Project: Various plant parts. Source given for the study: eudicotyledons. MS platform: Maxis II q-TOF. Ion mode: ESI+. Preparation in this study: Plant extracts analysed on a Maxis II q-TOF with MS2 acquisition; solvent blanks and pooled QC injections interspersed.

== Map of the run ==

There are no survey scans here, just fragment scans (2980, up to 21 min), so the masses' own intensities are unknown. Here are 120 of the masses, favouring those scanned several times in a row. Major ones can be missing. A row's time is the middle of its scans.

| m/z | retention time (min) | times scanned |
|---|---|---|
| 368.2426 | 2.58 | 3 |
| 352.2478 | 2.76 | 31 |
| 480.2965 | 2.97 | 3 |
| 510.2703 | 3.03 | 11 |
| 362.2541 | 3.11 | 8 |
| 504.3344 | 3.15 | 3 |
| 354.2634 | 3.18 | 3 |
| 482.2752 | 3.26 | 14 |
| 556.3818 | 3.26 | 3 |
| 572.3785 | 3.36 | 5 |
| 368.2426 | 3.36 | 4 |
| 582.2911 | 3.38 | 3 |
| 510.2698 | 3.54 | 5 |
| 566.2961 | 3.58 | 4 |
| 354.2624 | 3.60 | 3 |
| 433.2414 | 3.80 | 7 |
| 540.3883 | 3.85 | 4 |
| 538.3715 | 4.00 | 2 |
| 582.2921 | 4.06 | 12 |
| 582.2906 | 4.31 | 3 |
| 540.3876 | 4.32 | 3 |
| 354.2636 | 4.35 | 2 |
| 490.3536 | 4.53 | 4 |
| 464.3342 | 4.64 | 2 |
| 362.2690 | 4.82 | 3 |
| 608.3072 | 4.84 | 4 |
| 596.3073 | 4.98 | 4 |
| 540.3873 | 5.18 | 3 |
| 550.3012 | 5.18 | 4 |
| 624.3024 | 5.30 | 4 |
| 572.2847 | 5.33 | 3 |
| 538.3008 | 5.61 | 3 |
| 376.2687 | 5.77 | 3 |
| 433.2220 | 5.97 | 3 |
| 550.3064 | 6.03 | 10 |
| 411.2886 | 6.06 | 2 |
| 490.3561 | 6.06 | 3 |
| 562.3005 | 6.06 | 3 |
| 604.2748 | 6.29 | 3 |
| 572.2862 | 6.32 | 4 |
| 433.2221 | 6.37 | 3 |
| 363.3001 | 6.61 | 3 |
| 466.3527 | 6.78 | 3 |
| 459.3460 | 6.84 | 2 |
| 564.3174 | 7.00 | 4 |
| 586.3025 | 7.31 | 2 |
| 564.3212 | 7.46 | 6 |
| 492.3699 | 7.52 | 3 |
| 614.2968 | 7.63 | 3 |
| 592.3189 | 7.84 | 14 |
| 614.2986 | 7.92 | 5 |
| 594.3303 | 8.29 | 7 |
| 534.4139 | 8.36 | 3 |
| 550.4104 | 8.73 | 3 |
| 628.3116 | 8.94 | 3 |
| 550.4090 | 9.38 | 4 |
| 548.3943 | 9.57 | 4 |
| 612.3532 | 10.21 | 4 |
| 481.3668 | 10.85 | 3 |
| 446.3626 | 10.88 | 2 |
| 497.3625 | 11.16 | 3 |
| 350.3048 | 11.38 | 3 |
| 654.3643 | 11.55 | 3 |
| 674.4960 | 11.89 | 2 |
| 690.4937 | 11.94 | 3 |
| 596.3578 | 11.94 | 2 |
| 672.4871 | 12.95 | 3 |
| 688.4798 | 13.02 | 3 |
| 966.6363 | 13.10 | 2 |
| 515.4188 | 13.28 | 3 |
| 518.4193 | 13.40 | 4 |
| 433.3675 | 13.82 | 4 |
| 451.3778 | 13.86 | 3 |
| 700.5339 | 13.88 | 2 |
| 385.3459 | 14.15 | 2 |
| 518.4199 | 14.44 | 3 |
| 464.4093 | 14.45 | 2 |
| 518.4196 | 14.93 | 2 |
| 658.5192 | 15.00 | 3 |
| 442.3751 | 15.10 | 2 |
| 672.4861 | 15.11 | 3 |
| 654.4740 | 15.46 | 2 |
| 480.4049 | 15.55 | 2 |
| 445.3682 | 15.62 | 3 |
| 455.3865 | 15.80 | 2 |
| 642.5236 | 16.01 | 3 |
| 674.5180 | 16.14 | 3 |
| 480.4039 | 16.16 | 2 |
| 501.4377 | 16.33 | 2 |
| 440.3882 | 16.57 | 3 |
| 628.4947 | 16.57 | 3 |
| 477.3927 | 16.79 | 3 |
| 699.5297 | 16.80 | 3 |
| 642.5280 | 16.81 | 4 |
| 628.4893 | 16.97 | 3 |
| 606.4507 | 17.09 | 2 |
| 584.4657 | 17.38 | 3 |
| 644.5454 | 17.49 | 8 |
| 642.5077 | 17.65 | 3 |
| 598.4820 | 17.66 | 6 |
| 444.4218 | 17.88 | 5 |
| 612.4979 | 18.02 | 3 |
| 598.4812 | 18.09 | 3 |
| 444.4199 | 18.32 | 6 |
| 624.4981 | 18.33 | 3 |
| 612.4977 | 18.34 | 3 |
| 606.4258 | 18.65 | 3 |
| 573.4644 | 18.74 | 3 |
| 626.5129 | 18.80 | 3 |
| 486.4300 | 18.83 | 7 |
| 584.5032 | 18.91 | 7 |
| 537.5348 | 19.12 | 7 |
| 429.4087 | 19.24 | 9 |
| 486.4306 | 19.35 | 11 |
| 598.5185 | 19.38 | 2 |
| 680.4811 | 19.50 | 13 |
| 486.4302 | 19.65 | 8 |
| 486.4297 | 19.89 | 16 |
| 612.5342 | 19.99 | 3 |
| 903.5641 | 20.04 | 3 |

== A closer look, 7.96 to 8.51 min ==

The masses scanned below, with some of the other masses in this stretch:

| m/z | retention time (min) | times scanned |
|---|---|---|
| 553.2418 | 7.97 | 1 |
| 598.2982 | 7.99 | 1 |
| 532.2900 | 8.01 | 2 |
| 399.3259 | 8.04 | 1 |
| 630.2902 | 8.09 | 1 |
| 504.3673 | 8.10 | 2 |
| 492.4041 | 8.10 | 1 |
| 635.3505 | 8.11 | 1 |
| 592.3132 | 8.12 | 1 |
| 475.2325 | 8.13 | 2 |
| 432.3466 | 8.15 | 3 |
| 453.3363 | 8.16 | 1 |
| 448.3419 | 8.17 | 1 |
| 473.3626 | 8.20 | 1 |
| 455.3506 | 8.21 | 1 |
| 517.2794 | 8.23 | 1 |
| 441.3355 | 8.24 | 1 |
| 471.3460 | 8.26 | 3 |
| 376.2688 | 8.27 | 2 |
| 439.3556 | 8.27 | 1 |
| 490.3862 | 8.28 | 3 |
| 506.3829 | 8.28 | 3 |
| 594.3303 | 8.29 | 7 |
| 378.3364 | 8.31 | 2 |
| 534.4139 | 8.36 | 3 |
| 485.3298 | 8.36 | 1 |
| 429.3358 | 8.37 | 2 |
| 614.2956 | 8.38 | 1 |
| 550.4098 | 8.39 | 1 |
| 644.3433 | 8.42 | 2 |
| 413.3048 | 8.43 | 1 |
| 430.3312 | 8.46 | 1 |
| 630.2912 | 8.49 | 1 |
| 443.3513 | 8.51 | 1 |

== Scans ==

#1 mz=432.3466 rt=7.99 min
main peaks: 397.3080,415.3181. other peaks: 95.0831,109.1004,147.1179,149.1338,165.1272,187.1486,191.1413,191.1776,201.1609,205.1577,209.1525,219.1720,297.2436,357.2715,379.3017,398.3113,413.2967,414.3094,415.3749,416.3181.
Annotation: The ion is C27H46NO3+. Confidence 1.00. Class: Steroids and steroid derivatives.
Fragment ions:
  109.1004: C8H13+
  187.1486: C14H19+
  205.1577: C14H21O+
  209.1525: C13H21O2+
  297.2436: C18H33O3+
  379.3017: C27H39O+ loss of 2 H2O + NH3
  397.3080: C27H41O2+ loss of H2O + NH3
  415.3181: C27H43O3+ loss of NH3
  416.3181: C26H42NO3+ loss of CH4

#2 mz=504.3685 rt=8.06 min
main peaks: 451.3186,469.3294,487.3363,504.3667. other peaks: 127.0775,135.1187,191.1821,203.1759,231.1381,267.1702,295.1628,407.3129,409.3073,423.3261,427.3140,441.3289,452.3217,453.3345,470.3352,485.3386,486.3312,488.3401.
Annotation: Ion C30H50NO5+, likely [M+NH4]+ of C30H46O5; structure open. Confidence 0.93.
Fragment ions:
  231.1381: C15H19O2+
  407.3129: C25H43O4+ loss of C5H7NO
  409.3073: C28H41O2+
  423.3261: C29H43O2+
  451.3186: C30H43O3+ loss of 2 H2O + NH3
  469.3294: C30H45O4+ loss of H2O + NH3
  487.3363: C30H47O5+ loss of NH3
  504.3667: C30H50NO5+ precursor

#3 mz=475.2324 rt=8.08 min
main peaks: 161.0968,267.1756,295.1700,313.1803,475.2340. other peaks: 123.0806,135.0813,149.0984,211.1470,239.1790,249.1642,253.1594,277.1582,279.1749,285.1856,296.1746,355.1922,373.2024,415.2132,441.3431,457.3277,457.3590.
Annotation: The ion is C26H35O8+. Confidence 0.97. Class: Prenol lipids.
Fragment ions:
  123.0806: C8H11O+
  135.0813: C9H11O+
  161.0968: C11H13O+
  211.1470: C16H19+
  239.1790: C18H23+
  249.1642: C19H21+
  253.1594: C18H21O+
  267.1756: C19H23O+
  277.1582: C20H21O+
  279.1749: C20H23O+
  285.1856: C19H25O2+
  295.1700: C20H23O2+
  313.1803: C20H25O3+
  355.1922: C22H27O4+
  373.2024: C22H29O5+
  415.2132: C24H31O6+ loss of C2H4O2
  475.2340: C26H35O8+ precursor

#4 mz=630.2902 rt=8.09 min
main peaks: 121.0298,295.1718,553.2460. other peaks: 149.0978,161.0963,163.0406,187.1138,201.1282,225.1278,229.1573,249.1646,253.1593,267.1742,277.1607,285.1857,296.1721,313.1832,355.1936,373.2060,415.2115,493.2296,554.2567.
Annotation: Ion C33H44NO11+, likely [M+NH4]+ of C33H40O11; structure open. Confidence 0.96. Class: Prenol lipids.
Fragment ions:
  121.0298: C7H5O2+
  161.0963: C11H13O+
  229.1573: C16H21O+
  249.1646: C19H21+
  253.1593: C18H21O+
  267.1742: C19H23O+
  285.1857: C19H25O2+
  296.1721: C12H26NO7+
  313.1832: C13H29O8+
  373.2060: C15H33O10+
  415.2115: C24H31O6+
  553.2460: C31H37O9+ loss of C2H7NO2
  554.2567: C27H40NO11+ loss of C6H4

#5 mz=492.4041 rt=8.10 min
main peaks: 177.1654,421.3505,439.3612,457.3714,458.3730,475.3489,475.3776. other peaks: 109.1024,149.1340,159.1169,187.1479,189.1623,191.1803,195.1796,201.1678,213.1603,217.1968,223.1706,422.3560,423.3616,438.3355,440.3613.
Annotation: Ion C30H54NO4+, likely [M+NH4]+ of C30H50O4; structure open. Confidence 0.97.
Candidates for C30H50O4 [M+NH4]+, with the chance of each:
  Soyasapogenol A, CC1(C)CC2C3=CCC4C5(C)CCC(O)C(C)(CO)C5CCC4(C)C3(C)CCC2(C)C(O)C1O: 0.08
  Bryodulcosigenin, CC(CCC(O)C(C)(C)O)C1CCC2(C)C3CC=C4C(CCC(O)C4(C)C)C3(C)C(=O)CC12C: 0.03
  not listed: 0.89
Fragment ions:
  109.1024: C8H13+
  159.1169: C12H15+
  177.1654: C13H21+
  187.1479: C14H19+
  217.1968: C16H25+
  223.1706: C14H23O2+
  421.3505: C30H45O+
  439.3612: C30H47O2+ loss of 2 H2O + NH3
  457.3714: C30H49O3+ loss of H2O + NH3
  475.3776: C30H51O4+ loss of NH3

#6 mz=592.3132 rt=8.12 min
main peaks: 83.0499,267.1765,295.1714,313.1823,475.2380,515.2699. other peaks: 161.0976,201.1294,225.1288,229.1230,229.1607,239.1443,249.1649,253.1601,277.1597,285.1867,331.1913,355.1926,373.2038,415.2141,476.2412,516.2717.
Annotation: The ion is C31H46NO10+. Confidence 0.99.
Fragment ions:
  83.0499: C5H7O+
  161.0976: C11H13O+
  225.1288: C16H17O+
  229.1230: C15H17O2+
  229.1607: C16H21O+
  239.1443: C17H19O+
  249.1649: C19H21+
  253.1601: C18H21O+
  267.1765: C19H23O+
  277.1597: C20H21O+
  285.1867: C19H25O2+
  331.1913: C20H27O4+
  415.2141: C24H31O6+

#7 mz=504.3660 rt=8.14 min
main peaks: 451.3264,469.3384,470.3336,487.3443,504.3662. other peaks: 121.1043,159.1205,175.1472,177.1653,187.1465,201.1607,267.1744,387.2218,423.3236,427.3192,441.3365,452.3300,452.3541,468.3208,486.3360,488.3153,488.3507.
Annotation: Best ion formula, uncertain: C30H50NO5+. Confidence 0.66.
Fragment ions:
  175.1472: C13H19+
  177.1653: C13H21+
  187.1465: C14H19+
  267.1744: C19H23O+
  423.3236: C29H43O2+
  427.3192: C28H43O3+ loss of C2H7NO2
  441.3365: C29H45O3+ loss of CH5NO2
  487.3443: C30H47O5+ loss of NH3
  504.3662: C30H50NO5+ precursor

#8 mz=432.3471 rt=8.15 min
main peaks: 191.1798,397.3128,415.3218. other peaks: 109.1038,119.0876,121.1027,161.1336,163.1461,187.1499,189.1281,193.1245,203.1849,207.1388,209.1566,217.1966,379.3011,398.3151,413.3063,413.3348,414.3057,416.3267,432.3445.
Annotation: The ion is C27H46NO3+. Confidence 1.00.
Fragment ions:
  187.1499: C14H19+
  189.1281: C13H17O+
  207.1388: C13H19O2+
  217.1966: C16H25+
  379.3011: C27H39O+ loss of 2 H2O + NH3
  397.3128: C27H41O2+ loss of H2O + NH3
  415.3218: C27H43O3+ loss of NH3
  432.3445: C27H46NO3+ precursor

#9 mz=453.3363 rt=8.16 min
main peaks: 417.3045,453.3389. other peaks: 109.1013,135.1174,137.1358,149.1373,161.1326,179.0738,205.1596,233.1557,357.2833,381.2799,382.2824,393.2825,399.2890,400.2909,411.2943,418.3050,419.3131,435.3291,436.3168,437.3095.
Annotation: Best ion formula, uncertain: C30H45O3+.

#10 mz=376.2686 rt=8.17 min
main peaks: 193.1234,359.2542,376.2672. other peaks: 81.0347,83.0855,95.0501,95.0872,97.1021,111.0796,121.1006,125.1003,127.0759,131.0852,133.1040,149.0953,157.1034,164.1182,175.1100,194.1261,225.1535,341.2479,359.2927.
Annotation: Fragments with one fitting formula: 97.1021 C7H13+, 95.0872 C7H11+, 83.0855 C6H11+. Formula: undetermined. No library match.

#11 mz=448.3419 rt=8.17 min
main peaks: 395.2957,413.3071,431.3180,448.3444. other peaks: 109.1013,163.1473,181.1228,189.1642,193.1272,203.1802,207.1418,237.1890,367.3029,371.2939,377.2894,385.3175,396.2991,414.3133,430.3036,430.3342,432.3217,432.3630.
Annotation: The ion is C27H46NO4+. Confidence 0.99.
Fragment ions:
  109.1013: C8H13+
  181.1228: C11H17O2+
  367.3029: C26H39O+
  371.2939: C25H39O2+ loss of C2H7NO2
  395.2957: C27H39O2+ loss of 2 H2O + NH3
  413.3071: C27H41O3+ loss of H2O + NH3
  430.3342: C27H44NO3+ loss of H2O
  431.3180: C27H43O4+ loss of NH3
  448.3444: C27H46NO4+ precursor

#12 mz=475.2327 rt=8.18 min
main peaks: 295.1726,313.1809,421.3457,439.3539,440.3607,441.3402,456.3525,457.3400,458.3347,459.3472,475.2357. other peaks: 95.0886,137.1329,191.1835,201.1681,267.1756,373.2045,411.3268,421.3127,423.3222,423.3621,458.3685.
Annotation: The ion is C26H35O8+. This scan alone may not settle the call. Much of the strong signal is not assigned to this ion.

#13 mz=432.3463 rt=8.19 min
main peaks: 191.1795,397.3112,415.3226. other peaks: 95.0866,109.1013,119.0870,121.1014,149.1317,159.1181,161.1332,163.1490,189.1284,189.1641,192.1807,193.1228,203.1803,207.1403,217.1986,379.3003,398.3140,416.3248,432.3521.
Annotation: The ion is C27H46NO3+. Confidence 1.00.
Fragment ions:
  95.0866: C7H11+
  109.1013: C8H13+
  119.0870: C9H11+
  189.1284: C13H17O+
  193.1228: C12H17O2+
  379.3003: C27H39O+ loss of 2 H2O + NH3
  397.3112: C27H41O2+ loss of H2O + NH3
  415.3226: C27H43O3+ loss of NH3

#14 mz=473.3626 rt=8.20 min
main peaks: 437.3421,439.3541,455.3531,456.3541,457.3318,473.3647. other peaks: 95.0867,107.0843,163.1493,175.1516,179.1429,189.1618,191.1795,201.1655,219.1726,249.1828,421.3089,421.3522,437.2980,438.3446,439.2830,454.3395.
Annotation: The ion is C30H49O4+. This scan alone may not settle the call. Confidence 0.98.
Fragment ions:
  95.0867: C7H11+
  107.0843: C8H11+
  179.1429: C12H19O+
  201.1655: C15H21+
  219.1726: C15H23O+
  249.1828: C16H25O2+
  421.3089: C29H41O2+
  437.3421: C30H45O2+ loss of 2 H2O
  455.3531: C30H47O3+ loss of H2O
  457.3318: C29H45O4+ loss of CH4
  473.3647: C30H49O4+ precursor

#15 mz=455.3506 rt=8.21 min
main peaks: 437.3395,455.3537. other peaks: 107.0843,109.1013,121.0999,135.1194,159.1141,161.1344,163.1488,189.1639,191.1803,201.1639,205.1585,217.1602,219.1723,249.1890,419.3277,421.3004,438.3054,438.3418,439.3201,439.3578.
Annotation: Ion C30H47O3+, likely [M+H]+ of C30H46O3; structure open. Confidence 0.77.
Fragment ions:
  107.0843: C8H11+
  109.1013: C8H13+
  201.1639: C15H21+
  205.1585: C14H21O+
  217.1602: C15H21O+
  219.1723: C15H23O+
  419.3277: C30H43O+ loss of 2 H2O
  437.3395: C30H45O2+ loss of H2O
  439.3201: C29H43O3+ loss of CH4
  455.3537: C30H47O3+ precursor

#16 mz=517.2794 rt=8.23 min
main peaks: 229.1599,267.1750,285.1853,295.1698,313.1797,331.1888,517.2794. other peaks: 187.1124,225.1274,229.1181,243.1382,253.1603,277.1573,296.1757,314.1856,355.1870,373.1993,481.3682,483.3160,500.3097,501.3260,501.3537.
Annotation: Ion C29H41O8+, likely [M+H]+ of C29H40O8; structure open. Confidence 0.82. Class: Prenol lipids.
Fragment ions:
  187.1124: C13H15O+
  225.1274: C16H17O+
  229.1599: C16H21O+
  243.1382: C16H19O2+
  253.1603: C18H21O+
  267.1750: C19H23O+
  277.1573: C20H21O+
  285.1853: C19H25O2+
  295.1698: C20H23O2+
  313.1797: C20H25O3+
  331.1888: C20H27O4+
  355.1870: C22H27O4+
  373.1993: C22H29O5+
  517.2794: C29H41O8+ precursor

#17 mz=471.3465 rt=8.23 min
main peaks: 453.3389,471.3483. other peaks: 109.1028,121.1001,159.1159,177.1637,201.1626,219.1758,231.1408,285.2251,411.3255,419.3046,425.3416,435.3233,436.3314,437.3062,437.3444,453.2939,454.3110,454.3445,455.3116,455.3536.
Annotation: The ion is C30H47O4+. Confidence 0.96.
Fragment ions:
  109.1028: C8H13+
  159.1159: C12H15+
  177.1637: C13H21+
  201.1626: C15H21+
  219.1758: C15H23O+
  411.3255: C28H43O2+ loss of C2H4O2
  425.3416: C29H45O2+ loss of CH2O2
  435.3233: C30H43O2+ loss of 2 H2O
  437.3062: C29H41O3+
  453.3389: C30H45O3+ loss of H2O
  455.3116: C29H43O4+ loss of CH4
  471.3483: C30H47O4+ precursor

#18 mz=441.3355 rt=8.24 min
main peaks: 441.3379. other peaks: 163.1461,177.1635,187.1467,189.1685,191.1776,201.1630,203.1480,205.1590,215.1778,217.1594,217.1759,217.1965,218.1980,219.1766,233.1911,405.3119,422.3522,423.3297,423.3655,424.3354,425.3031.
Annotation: Best ion formula, uncertain: C29H45O3+. Confidence 0.72.
Fragment ions:
  177.1635: C13H21+
  187.1467: C14H19+
  201.1630: C15H21+
  205.1590: C14H21O+
  215.1778: C16H23+
  217.1594: C15H21O+
  217.1965: C16H25+
  233.1911: C16H25O+
  405.3119: C29H41O+ loss of 2 H2O
  423.3297: C29H43O2+ loss of H2O
  425.3031: C28H41O3+ loss of CH4
  441.3379: C29H45O3+ precursor

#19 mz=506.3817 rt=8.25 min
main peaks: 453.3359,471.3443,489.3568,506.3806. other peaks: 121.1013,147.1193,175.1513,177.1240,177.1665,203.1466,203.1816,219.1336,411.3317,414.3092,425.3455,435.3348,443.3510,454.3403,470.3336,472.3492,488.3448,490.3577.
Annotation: Best ion formula, uncertain: C30H52NO5+. Confidence 0.85.
Fragment ions:
  425.3455: C29H45O2+
  443.3510: C29H47O3+ loss of CH5NO2
  453.3359: C30H45O3+ loss of 2 H2O + NH3
  471.3443: C30H47O4+ loss of H2O + NH3
  489.3568: C30H49O5+ loss of NH3
  506.3806: C30H52NO5+ precursor

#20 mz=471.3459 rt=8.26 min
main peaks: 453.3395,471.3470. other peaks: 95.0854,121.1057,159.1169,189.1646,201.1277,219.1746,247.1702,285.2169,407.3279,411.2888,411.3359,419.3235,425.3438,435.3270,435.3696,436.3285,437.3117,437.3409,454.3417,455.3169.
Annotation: Ion C30H47O4+, likely [M+H]+ of C30H46O4; structure open. This scan alone may not settle the call. Confidence 0.73.
Fragment ions:
  95.0854: C7H11+
  159.1169: C12H15+
  201.1277: C14H17O+
  219.1746: C15H23O+
  247.1702: C16H23O2+
  407.3279: C29H43O+ loss of CH2O2 + H2O
  411.2888: C27H39O3+ loss of C3H8O
  425.3438: C29H45O2+ loss of CH2O2
  435.3270: C30H43O2+ loss of 2 H2O
  453.3395: C30H45O3+ loss of H2O
  455.3169: C29H43O4+ loss of CH4
  471.3470: C30H47O4+ precursor

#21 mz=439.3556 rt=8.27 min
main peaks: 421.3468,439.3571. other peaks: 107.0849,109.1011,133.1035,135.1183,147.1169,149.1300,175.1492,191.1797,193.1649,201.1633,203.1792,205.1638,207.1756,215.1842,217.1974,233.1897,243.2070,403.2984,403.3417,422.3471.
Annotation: The ion is C30H47O2+. Confidence 0.94.
Fragment ions:
  107.0849: C8H11+
  109.1011: C8H13+
  147.1169: C11H15+
  175.1492: C13H19+
  201.1633: C15H21+
  207.1756: C14H23O+
  233.1897: C16H25O+
  421.3468: C30H45O+ loss of H2O
  439.3571: C30H47O2+ precursor

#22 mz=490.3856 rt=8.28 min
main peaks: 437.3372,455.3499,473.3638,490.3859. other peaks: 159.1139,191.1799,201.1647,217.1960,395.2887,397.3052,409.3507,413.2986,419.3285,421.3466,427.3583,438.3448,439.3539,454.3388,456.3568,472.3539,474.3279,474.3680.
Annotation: Ion C30H52NO4+, likely [M+NH4]+ of C30H48O4; structure open. Confidence 0.96.
Fragment ions:
  201.1647: C15H21+
  217.1960: C16H25+
  397.3052: C27H41O2+
  419.3285: C30H43O+
  427.3583: C29H47O2+ loss of CH5NO2
  437.3372: C30H45O2+ loss of 2 H2O + NH3
  455.3499: C30H47O3+ loss of H2O + NH3
  473.3638: C30H49O4+ loss of NH3
  490.3859: C30H52NO4+ precursor

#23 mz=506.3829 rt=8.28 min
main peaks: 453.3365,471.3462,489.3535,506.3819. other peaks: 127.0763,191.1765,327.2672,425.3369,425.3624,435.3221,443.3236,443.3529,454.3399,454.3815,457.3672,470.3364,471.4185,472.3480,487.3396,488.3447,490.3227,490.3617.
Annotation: Ion C30H52NO5+, likely [M+NH4]+ of C30H48O5; structure open. Confidence 0.86.
Fragment ions:
  127.0763: C7H11O2+
  327.2672: C23H35O+
  425.3369: C29H45O2+
  435.3221: C30H43O2+
  443.3529: C29H47O3+ loss of CH5NO2
  453.3365: C30H45O3+ loss of 2 H2O + NH3
  471.3462: C30H47O4+ loss of H2O + NH3
  489.3535: C30H49O5+ loss of NH3
  506.3819: C30H52NO5+ precursor

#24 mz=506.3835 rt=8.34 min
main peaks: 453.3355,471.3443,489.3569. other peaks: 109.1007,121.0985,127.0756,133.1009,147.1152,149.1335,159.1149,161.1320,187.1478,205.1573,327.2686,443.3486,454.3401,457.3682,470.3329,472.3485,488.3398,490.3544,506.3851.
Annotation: Ion C30H52NO5+, likely [M+NH4]+ of C30H48O5; structure open. Confidence 0.86.
Fragment ions:
  127.0756: C7H11O2+
  147.1152: C11H15+
  327.2686: C23H35O+
  453.3355: C30H45O3+ loss of 2 H2O + NH3
  471.3443: C30H47O4+ loss of H2O + NH3
  489.3569: C30H49O5+ loss of NH3
  490.3544: C29H48NO5+ loss of CH4
  506.3851: C30H52NO5+ precursor

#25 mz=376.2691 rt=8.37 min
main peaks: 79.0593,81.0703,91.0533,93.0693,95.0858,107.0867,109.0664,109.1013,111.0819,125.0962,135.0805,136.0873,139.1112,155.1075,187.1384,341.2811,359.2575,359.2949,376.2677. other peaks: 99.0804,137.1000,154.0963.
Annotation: Fragments with one fitting formula: 111.0819 C7H11O+, 109.0664 C7H9O+, 107.0867 C8H11+, 95.0858 C7H11+, 81.0703 C6H9+. Tentative formulas, best first: C19H38NO6+, score 0.48. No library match.

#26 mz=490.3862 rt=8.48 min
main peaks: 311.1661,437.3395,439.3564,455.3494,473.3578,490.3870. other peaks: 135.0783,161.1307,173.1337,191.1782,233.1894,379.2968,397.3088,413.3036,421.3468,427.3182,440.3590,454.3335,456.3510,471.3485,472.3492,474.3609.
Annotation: Ion C30H52NO4+, likely [M+NH4]+ of C30H48O4; structure open. Confidence 0.89.
Fragment ions:
  135.0783: C9H11O+
  173.1337: C13H17+
  233.1894: C16H25O+
  379.2968: C27H39O+
  397.3088: C27H41O2+
  413.3036: C27H41O3+
  427.3182: C28H43O3+
  437.3395: C30H45O2+ loss of 2 H2O + NH3
  455.3494: C30H47O3+ loss of H2O + NH3
  473.3578: C30H49O4+ loss of NH3
  490.3870: C30H52NO4+ precursor

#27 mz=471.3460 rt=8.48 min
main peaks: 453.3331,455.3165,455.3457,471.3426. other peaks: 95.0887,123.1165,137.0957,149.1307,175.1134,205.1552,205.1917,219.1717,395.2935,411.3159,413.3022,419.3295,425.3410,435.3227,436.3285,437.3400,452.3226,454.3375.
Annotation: Ion C30H47O4+, likely [M+H]+ of C30H46O4; structure open. Confidence 0.74.
Fragment ions:
  137.0957: C9H13O+
  175.1134: C12H15O+
  219.1717: C15H23O+
  395.2935: C27H39O2+ loss of C3H8O2
  413.3022: C27H41O3+ loss of C3H6O
  425.3410: C29H45O2+ loss of CH2O2
  435.3227: C30H43O2+ loss of 2 H2O
  453.3331: C30H45O3+ loss of H2O
  455.3165: C29H43O4+ loss of CH4
  471.3426: C30H47O4+ precursor

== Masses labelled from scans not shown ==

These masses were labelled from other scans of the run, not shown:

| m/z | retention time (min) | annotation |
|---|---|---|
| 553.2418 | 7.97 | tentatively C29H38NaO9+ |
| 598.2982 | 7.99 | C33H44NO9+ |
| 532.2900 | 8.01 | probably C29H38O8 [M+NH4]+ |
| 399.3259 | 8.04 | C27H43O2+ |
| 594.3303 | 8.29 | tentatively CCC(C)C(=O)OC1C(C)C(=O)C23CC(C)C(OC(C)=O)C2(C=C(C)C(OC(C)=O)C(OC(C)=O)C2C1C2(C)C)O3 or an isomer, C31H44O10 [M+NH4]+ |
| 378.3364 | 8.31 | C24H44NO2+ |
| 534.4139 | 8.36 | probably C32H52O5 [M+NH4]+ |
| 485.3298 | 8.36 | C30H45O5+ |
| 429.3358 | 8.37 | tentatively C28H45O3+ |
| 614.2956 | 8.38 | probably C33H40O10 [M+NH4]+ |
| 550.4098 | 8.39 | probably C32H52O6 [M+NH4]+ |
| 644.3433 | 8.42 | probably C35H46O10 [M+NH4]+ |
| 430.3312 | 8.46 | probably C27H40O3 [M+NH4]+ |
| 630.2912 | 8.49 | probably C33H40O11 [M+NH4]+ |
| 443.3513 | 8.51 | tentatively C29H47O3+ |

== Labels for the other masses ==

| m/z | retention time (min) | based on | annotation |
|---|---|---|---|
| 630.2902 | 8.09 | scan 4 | probably C33H40O11 [M+NH4]+ |
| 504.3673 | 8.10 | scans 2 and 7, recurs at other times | probably C30H46O5 [M+NH4]+ (perhaps background, or a peak's tail) |
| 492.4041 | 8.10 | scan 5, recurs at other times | probably C30H50O4 [M+NH4]+ (perhaps background, or a peak's tail) |
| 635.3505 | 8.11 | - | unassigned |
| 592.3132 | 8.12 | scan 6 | C31H46NO10+ |
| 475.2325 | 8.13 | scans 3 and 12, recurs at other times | C26H35O8+ (perhaps background, or a peak's tail) |
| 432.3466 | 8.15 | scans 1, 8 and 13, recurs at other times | C27H46NO3+ (perhaps background, or a peak's tail) |
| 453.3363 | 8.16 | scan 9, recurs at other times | tentatively C30H45O3+ (perhaps background, or a peak's tail) |
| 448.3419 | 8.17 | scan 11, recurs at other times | C27H46NO4+ (perhaps background, or a peak's tail) |
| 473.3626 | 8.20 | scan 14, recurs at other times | probably C30H49O4+ (perhaps background, or a peak's tail) |
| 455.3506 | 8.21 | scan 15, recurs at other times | probably C30H46O3 [M+H]+ (perhaps background, or a peak's tail) |
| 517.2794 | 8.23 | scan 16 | probably C29H40O8 [M+H]+ |
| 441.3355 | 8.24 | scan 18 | tentatively C29H45O3+ |
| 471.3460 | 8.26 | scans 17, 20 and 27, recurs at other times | probably C30H46O4 [M+H]+ (perhaps background, or a peak's tail) |
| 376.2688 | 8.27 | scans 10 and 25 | unassigned |
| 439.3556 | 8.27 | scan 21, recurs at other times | C30H47O2+ (perhaps background, or a peak's tail) |
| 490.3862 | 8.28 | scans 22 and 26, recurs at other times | probably C30H48O4 [M+NH4]+ (perhaps background, or a peak's tail) |
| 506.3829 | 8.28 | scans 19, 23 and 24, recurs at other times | probably C30H48O5 [M+NH4]+ (perhaps background, or a peak's tail) |
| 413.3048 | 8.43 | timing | probably [M+H]+ of the molecule that gives 430.3312 (C27H40O3) |

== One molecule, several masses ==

- At 8.46 min, 2 masses probably come from one molecule, C27H40O3: 430.3312 [M+NH4]+ and 413.3048 [M+H]+.